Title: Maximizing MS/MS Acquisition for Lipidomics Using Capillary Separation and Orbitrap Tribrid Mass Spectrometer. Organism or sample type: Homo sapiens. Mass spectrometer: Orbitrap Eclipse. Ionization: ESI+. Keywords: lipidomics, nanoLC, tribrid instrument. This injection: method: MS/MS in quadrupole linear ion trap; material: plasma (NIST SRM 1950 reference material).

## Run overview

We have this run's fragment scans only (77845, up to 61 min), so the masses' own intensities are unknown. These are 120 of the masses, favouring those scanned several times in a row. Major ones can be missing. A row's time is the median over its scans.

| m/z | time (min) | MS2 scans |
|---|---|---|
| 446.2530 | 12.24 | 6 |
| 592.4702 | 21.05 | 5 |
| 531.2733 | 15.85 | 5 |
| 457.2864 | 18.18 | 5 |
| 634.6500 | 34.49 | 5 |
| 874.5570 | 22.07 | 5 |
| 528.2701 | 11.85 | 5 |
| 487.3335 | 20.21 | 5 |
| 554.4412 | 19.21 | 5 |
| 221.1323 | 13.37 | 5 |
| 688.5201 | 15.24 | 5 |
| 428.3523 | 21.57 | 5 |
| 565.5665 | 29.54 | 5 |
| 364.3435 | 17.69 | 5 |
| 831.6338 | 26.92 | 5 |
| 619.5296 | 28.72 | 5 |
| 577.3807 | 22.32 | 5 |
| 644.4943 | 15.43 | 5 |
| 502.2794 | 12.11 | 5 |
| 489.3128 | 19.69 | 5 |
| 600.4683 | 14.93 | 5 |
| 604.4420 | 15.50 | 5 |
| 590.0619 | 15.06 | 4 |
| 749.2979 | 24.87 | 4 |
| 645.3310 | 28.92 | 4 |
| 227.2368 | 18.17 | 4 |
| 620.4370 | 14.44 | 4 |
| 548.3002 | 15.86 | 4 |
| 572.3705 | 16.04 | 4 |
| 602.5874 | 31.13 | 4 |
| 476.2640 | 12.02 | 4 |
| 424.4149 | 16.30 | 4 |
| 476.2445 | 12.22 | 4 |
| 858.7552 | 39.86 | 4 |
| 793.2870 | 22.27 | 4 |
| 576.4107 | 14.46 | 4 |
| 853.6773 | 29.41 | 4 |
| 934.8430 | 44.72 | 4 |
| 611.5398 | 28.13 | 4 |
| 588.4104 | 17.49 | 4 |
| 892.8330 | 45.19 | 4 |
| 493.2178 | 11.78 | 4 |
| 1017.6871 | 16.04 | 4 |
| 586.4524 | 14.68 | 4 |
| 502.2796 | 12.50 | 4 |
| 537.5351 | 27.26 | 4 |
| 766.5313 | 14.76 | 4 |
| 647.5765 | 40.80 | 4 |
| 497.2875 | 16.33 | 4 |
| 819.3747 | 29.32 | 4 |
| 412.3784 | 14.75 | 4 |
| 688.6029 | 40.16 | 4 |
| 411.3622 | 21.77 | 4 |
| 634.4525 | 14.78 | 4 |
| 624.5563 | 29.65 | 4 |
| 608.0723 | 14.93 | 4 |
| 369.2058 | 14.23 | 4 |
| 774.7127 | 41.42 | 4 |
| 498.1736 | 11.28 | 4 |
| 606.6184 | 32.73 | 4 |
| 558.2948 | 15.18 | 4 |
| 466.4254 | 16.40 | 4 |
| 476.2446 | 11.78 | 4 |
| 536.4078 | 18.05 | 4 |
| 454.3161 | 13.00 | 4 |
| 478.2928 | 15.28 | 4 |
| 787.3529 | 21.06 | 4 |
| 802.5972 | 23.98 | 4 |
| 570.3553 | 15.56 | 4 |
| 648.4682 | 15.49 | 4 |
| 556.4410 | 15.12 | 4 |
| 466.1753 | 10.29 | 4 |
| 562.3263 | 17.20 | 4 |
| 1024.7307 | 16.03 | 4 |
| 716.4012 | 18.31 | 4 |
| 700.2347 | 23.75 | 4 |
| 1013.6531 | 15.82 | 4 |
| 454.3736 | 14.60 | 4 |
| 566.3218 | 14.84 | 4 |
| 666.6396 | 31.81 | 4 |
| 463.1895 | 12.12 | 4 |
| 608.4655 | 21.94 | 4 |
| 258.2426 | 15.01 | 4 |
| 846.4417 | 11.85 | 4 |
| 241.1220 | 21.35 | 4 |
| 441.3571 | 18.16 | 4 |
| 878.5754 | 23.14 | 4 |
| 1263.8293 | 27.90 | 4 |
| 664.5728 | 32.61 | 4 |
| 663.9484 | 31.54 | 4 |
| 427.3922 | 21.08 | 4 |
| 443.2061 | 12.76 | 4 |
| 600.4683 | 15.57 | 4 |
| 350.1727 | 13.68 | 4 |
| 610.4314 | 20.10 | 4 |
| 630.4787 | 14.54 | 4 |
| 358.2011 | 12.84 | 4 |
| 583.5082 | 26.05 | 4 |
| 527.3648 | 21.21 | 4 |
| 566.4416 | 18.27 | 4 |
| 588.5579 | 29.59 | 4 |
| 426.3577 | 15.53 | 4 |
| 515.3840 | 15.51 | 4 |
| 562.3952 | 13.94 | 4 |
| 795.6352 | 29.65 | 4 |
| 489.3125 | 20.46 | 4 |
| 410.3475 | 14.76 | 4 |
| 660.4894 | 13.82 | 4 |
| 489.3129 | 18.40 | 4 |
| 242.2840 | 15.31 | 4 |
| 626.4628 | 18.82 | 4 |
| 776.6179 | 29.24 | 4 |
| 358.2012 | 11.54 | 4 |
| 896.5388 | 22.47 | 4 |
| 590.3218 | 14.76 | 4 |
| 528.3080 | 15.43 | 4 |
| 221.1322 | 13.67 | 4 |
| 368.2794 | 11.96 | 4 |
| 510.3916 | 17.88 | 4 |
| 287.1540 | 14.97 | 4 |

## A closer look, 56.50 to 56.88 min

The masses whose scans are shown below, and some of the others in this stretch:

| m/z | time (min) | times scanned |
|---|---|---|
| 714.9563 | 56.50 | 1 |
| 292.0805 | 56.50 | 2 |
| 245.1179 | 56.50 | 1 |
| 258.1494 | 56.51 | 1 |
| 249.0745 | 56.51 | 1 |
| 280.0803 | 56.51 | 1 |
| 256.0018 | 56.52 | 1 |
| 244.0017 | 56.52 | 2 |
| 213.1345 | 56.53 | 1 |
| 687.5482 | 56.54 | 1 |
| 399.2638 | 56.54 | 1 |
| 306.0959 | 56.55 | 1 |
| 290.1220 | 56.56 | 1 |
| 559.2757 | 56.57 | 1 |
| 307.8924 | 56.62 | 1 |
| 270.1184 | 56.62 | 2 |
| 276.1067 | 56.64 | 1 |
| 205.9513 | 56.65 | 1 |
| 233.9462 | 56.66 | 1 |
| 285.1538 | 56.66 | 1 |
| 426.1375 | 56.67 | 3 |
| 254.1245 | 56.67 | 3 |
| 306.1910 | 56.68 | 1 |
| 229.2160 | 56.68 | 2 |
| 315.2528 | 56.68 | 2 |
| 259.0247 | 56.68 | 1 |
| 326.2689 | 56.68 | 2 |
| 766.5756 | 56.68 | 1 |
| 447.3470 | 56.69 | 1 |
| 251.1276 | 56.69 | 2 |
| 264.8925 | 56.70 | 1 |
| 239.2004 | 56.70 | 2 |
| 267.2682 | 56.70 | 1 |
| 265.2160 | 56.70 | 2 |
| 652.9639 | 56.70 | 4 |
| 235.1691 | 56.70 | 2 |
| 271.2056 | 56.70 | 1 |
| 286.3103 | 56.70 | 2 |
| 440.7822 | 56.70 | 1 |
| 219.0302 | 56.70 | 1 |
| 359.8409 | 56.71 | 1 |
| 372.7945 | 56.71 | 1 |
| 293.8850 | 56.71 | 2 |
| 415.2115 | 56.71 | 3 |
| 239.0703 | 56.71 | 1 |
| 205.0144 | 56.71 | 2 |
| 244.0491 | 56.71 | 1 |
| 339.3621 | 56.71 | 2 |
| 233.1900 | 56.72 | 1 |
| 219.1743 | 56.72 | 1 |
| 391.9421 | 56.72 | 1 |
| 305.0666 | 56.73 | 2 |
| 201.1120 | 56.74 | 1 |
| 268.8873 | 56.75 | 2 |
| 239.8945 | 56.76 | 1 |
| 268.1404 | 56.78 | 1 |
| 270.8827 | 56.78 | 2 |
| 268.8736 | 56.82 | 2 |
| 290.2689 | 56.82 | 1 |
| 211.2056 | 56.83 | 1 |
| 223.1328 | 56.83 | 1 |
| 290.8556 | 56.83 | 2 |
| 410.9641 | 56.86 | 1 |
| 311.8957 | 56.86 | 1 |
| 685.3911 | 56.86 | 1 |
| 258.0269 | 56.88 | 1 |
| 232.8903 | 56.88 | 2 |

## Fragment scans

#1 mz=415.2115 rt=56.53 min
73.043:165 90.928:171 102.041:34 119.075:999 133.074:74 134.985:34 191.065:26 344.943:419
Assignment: Ion formula probably C24H31O6+. A better scan would help confirm this. Some main peaks are unassigned, so the spectrum may be mixed.

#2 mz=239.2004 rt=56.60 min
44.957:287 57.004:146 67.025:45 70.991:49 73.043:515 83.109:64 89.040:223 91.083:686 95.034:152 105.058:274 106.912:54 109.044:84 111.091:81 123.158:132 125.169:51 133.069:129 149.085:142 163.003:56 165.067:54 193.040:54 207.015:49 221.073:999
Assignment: Ion formula probably C15H27O2+. Some main peaks are unassigned, so the spectrum may be mixed.

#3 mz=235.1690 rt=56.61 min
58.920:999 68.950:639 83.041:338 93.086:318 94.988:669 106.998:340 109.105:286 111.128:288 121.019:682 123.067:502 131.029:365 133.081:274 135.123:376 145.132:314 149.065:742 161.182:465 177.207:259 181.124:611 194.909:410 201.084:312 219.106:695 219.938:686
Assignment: Ion formula probably C15H23O2+. Some main peaks are unassigned, so the spectrum may be mixed.

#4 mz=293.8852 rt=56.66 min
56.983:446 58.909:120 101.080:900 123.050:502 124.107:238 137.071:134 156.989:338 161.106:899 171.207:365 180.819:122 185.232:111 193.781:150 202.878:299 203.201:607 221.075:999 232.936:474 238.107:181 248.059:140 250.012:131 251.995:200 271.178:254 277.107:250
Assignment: No formula scored well. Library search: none.

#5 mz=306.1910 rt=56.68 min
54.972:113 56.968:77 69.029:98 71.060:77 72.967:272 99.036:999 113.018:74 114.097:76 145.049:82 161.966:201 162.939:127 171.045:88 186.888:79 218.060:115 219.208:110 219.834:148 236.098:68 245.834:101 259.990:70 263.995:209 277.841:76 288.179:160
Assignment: Precursor loses H2O to 288.179. No formula scored well. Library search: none.

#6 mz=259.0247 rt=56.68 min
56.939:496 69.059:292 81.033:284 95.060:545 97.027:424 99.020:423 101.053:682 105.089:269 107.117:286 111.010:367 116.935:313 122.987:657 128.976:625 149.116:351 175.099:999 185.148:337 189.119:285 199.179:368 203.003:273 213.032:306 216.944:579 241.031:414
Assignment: No formula scored well. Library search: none.

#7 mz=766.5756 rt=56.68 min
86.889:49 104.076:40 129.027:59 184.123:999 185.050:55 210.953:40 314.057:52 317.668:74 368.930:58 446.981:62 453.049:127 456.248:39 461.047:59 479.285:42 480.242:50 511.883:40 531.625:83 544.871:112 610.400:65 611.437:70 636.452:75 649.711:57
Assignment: Ion formula probably C44H81NO7P+.

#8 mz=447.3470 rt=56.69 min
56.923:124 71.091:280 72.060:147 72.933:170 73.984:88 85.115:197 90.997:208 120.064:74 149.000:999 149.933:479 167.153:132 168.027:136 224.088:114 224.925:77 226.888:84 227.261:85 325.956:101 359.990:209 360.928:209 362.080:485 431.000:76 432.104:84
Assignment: Ion formula probably C28H47O4+. Some main peaks are unassigned, so the spectrum may be mixed.

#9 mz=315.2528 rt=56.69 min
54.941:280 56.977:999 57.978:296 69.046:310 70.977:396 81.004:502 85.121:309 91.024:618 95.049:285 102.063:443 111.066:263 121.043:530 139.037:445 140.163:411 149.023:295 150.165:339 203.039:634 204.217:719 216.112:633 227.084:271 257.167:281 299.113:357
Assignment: No formula scored well. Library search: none.

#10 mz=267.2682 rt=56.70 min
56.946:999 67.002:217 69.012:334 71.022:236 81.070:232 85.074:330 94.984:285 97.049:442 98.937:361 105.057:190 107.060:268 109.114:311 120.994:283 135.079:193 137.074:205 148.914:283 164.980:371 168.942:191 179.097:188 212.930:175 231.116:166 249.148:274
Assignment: No formula scored well. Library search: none.

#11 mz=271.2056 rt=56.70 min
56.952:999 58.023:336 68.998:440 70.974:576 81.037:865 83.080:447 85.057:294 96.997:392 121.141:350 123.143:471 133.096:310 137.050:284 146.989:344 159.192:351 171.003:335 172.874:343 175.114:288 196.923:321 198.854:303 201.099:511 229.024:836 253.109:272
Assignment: No formula scored well. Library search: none.

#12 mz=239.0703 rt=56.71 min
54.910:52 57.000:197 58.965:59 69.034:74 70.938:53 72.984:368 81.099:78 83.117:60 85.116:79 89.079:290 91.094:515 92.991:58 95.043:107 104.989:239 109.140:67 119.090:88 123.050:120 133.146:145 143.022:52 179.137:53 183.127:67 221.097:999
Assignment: Ion formula probably C15H11O3+. A better scan would help confirm this. Some main peaks are unassigned, so the spectrum may be mixed.

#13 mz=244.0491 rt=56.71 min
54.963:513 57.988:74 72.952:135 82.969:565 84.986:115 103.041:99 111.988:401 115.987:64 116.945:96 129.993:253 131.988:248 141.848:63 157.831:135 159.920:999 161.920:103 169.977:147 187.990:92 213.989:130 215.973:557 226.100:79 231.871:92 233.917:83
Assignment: Reads as inorganic or metal-containing ion.

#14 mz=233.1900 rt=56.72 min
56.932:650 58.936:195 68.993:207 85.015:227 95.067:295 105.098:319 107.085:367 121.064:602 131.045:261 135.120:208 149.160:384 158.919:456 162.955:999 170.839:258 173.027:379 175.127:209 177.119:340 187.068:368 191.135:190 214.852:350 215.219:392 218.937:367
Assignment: Ion formula probably C16H25O+. Some main peaks are unassigned, so the spectrum may be mixed.

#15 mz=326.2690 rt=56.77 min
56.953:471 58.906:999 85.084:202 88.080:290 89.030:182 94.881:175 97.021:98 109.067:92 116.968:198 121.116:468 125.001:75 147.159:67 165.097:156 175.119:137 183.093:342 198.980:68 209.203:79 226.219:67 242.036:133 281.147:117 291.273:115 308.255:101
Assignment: Ion formula probably C19H36NO3+. Some main peaks are unassigned, so the spectrum may be mixed.

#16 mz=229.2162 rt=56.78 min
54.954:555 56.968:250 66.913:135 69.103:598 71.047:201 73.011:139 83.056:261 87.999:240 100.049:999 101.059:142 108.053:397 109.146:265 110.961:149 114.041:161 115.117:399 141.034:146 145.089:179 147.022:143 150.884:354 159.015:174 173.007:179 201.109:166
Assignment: Ion formula probably C14H29O2+.

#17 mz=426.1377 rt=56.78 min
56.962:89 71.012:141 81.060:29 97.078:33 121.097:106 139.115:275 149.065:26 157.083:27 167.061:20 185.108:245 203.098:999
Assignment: Ion formula probably C17H25NNaO10+. This ion alone may not settle the call.

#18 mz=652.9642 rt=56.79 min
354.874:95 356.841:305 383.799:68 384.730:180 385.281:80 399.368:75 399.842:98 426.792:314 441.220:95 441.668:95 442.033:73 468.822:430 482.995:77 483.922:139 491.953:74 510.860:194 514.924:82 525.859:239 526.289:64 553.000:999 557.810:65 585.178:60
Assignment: Reads as inorganic or metal-containing ion.

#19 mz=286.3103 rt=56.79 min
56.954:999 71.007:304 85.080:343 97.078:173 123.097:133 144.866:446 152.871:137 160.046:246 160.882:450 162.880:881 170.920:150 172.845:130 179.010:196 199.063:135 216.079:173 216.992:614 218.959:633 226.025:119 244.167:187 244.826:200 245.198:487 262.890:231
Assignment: Ion formula probably C18H40NO+. Some main peaks are unassigned, so the spectrum may be mixed.

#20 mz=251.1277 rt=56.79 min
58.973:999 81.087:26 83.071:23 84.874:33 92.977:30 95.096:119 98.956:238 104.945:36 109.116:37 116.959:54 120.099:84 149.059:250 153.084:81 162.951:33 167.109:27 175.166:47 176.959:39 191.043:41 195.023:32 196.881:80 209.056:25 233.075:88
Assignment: Ion formula C14H19O4+; adduct and structure open. A better scan would help confirm this. Some main peaks are unassigned, so the spectrum may be mixed.

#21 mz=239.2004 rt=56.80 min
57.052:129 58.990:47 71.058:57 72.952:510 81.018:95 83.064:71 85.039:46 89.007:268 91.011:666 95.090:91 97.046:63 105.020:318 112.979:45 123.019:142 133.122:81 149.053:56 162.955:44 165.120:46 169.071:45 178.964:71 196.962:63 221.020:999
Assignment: Ion formula probably C15H27O2+. Some main peaks are unassigned, so the spectrum may be mixed.

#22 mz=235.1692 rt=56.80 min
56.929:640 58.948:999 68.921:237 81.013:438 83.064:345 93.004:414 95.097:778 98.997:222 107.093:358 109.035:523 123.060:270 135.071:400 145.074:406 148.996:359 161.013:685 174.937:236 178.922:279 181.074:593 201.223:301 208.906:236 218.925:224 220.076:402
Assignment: Ion formula probably C15H23O2+. Some main peaks are unassigned, so the spectrum may be mixed.

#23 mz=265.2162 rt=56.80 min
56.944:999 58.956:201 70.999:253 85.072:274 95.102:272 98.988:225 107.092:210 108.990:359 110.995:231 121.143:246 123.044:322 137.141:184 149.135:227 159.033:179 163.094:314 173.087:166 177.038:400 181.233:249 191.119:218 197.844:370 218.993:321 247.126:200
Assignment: Ion formula probably C17H29O2+. Some main peaks are unassigned, so the spectrum may be mixed.

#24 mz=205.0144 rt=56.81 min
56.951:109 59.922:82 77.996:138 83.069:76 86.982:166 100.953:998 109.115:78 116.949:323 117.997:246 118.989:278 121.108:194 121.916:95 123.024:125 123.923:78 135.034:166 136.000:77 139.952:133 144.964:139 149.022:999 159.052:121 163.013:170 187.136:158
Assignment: Reads as inorganic or metal-containing ion. A better scan would help confirm this.

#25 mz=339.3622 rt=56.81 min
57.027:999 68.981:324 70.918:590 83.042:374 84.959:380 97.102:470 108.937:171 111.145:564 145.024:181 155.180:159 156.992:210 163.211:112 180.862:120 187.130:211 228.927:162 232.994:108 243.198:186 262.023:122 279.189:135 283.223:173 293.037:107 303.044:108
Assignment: No formula scored well. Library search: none.

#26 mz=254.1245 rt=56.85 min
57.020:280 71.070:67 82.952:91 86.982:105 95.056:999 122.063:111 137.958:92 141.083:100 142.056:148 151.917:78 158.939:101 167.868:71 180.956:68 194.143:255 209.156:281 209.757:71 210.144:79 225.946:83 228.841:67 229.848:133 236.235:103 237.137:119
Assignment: No formula scored well. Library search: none.

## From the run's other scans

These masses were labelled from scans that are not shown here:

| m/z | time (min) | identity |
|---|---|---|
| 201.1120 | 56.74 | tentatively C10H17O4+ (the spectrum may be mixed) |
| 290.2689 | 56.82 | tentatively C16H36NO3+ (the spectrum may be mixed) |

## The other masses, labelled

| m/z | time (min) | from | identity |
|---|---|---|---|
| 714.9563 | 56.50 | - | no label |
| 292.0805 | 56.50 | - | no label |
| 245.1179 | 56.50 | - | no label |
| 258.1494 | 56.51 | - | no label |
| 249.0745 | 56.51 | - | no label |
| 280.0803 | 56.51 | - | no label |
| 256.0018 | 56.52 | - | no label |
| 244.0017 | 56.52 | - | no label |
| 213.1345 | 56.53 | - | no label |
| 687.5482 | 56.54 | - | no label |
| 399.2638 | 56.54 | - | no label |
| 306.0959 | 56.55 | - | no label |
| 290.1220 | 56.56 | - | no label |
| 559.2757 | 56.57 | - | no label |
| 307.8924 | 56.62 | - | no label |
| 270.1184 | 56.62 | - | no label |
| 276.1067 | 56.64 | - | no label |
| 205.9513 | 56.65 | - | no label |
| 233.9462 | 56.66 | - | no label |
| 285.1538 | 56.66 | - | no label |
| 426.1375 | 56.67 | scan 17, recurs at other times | tentatively C17H25NNaO10+ (perhaps background, or a peak's tail) |
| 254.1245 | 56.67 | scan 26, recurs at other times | no label (perhaps background, or a peak's tail) |
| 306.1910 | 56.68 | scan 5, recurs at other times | no label (perhaps background, or a peak's tail) |
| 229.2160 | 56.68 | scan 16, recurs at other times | tentatively C14H29O2+ (perhaps background, or a peak's tail) |
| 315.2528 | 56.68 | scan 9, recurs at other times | no label (perhaps background, or a peak's tail) |
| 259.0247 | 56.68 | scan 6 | no label |
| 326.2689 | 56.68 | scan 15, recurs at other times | tentatively C19H36NO3+ (the spectrum may be mixed) (perhaps background, or a peak's tail) |
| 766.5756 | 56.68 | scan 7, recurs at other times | tentatively C44H81NO7P+ (perhaps background, or a peak's tail) |
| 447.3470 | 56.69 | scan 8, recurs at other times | tentatively C28H47O4+ (the spectrum may be mixed) (perhaps background, or a peak's tail) |
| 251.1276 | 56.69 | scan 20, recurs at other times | probably C14H19O4+ (the spectrum may be mixed) (perhaps background, or a peak's tail) |
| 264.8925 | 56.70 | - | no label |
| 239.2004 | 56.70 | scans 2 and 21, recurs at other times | tentatively C15H27O2+ (the spectrum may be mixed) (perhaps background, or a peak's tail) |
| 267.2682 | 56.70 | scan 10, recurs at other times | no label (perhaps background, or a peak's tail) |
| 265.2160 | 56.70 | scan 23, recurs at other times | tentatively C17H29O2+ (the spectrum may be mixed) (perhaps background, or a peak's tail) |
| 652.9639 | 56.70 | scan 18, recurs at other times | probably an inorganic or metal-containing ion (perhaps background, or a peak's tail) |
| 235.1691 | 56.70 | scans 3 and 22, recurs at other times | tentatively C15H23O2+ (the spectrum may be mixed) (perhaps background, or a peak's tail) |
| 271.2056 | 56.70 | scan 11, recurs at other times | no label (perhaps background, or a peak's tail) |
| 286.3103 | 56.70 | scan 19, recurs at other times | tentatively C18H40NO+ (the spectrum may be mixed) (perhaps background, or a peak's tail) |
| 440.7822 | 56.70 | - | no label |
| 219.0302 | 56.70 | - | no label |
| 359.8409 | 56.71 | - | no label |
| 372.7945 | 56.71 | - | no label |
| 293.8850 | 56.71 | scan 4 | no label |
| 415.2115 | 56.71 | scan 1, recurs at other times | tentatively C24H31O6+ (the spectrum may be mixed) (perhaps background, or a peak's tail) |
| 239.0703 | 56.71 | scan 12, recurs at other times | tentatively C15H11O3+ (the spectrum may be mixed) (perhaps background, or a peak's tail) |
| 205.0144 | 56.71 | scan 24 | probably an inorganic or metal-containing ion |
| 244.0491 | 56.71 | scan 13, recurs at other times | probably an inorganic or metal-containing ion (perhaps background, or a peak's tail) |
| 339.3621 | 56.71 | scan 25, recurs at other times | no label (perhaps background, or a peak's tail) |
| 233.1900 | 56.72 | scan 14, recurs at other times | tentatively C16H25O+ (the spectrum may be mixed) (perhaps background, or a peak's tail) |
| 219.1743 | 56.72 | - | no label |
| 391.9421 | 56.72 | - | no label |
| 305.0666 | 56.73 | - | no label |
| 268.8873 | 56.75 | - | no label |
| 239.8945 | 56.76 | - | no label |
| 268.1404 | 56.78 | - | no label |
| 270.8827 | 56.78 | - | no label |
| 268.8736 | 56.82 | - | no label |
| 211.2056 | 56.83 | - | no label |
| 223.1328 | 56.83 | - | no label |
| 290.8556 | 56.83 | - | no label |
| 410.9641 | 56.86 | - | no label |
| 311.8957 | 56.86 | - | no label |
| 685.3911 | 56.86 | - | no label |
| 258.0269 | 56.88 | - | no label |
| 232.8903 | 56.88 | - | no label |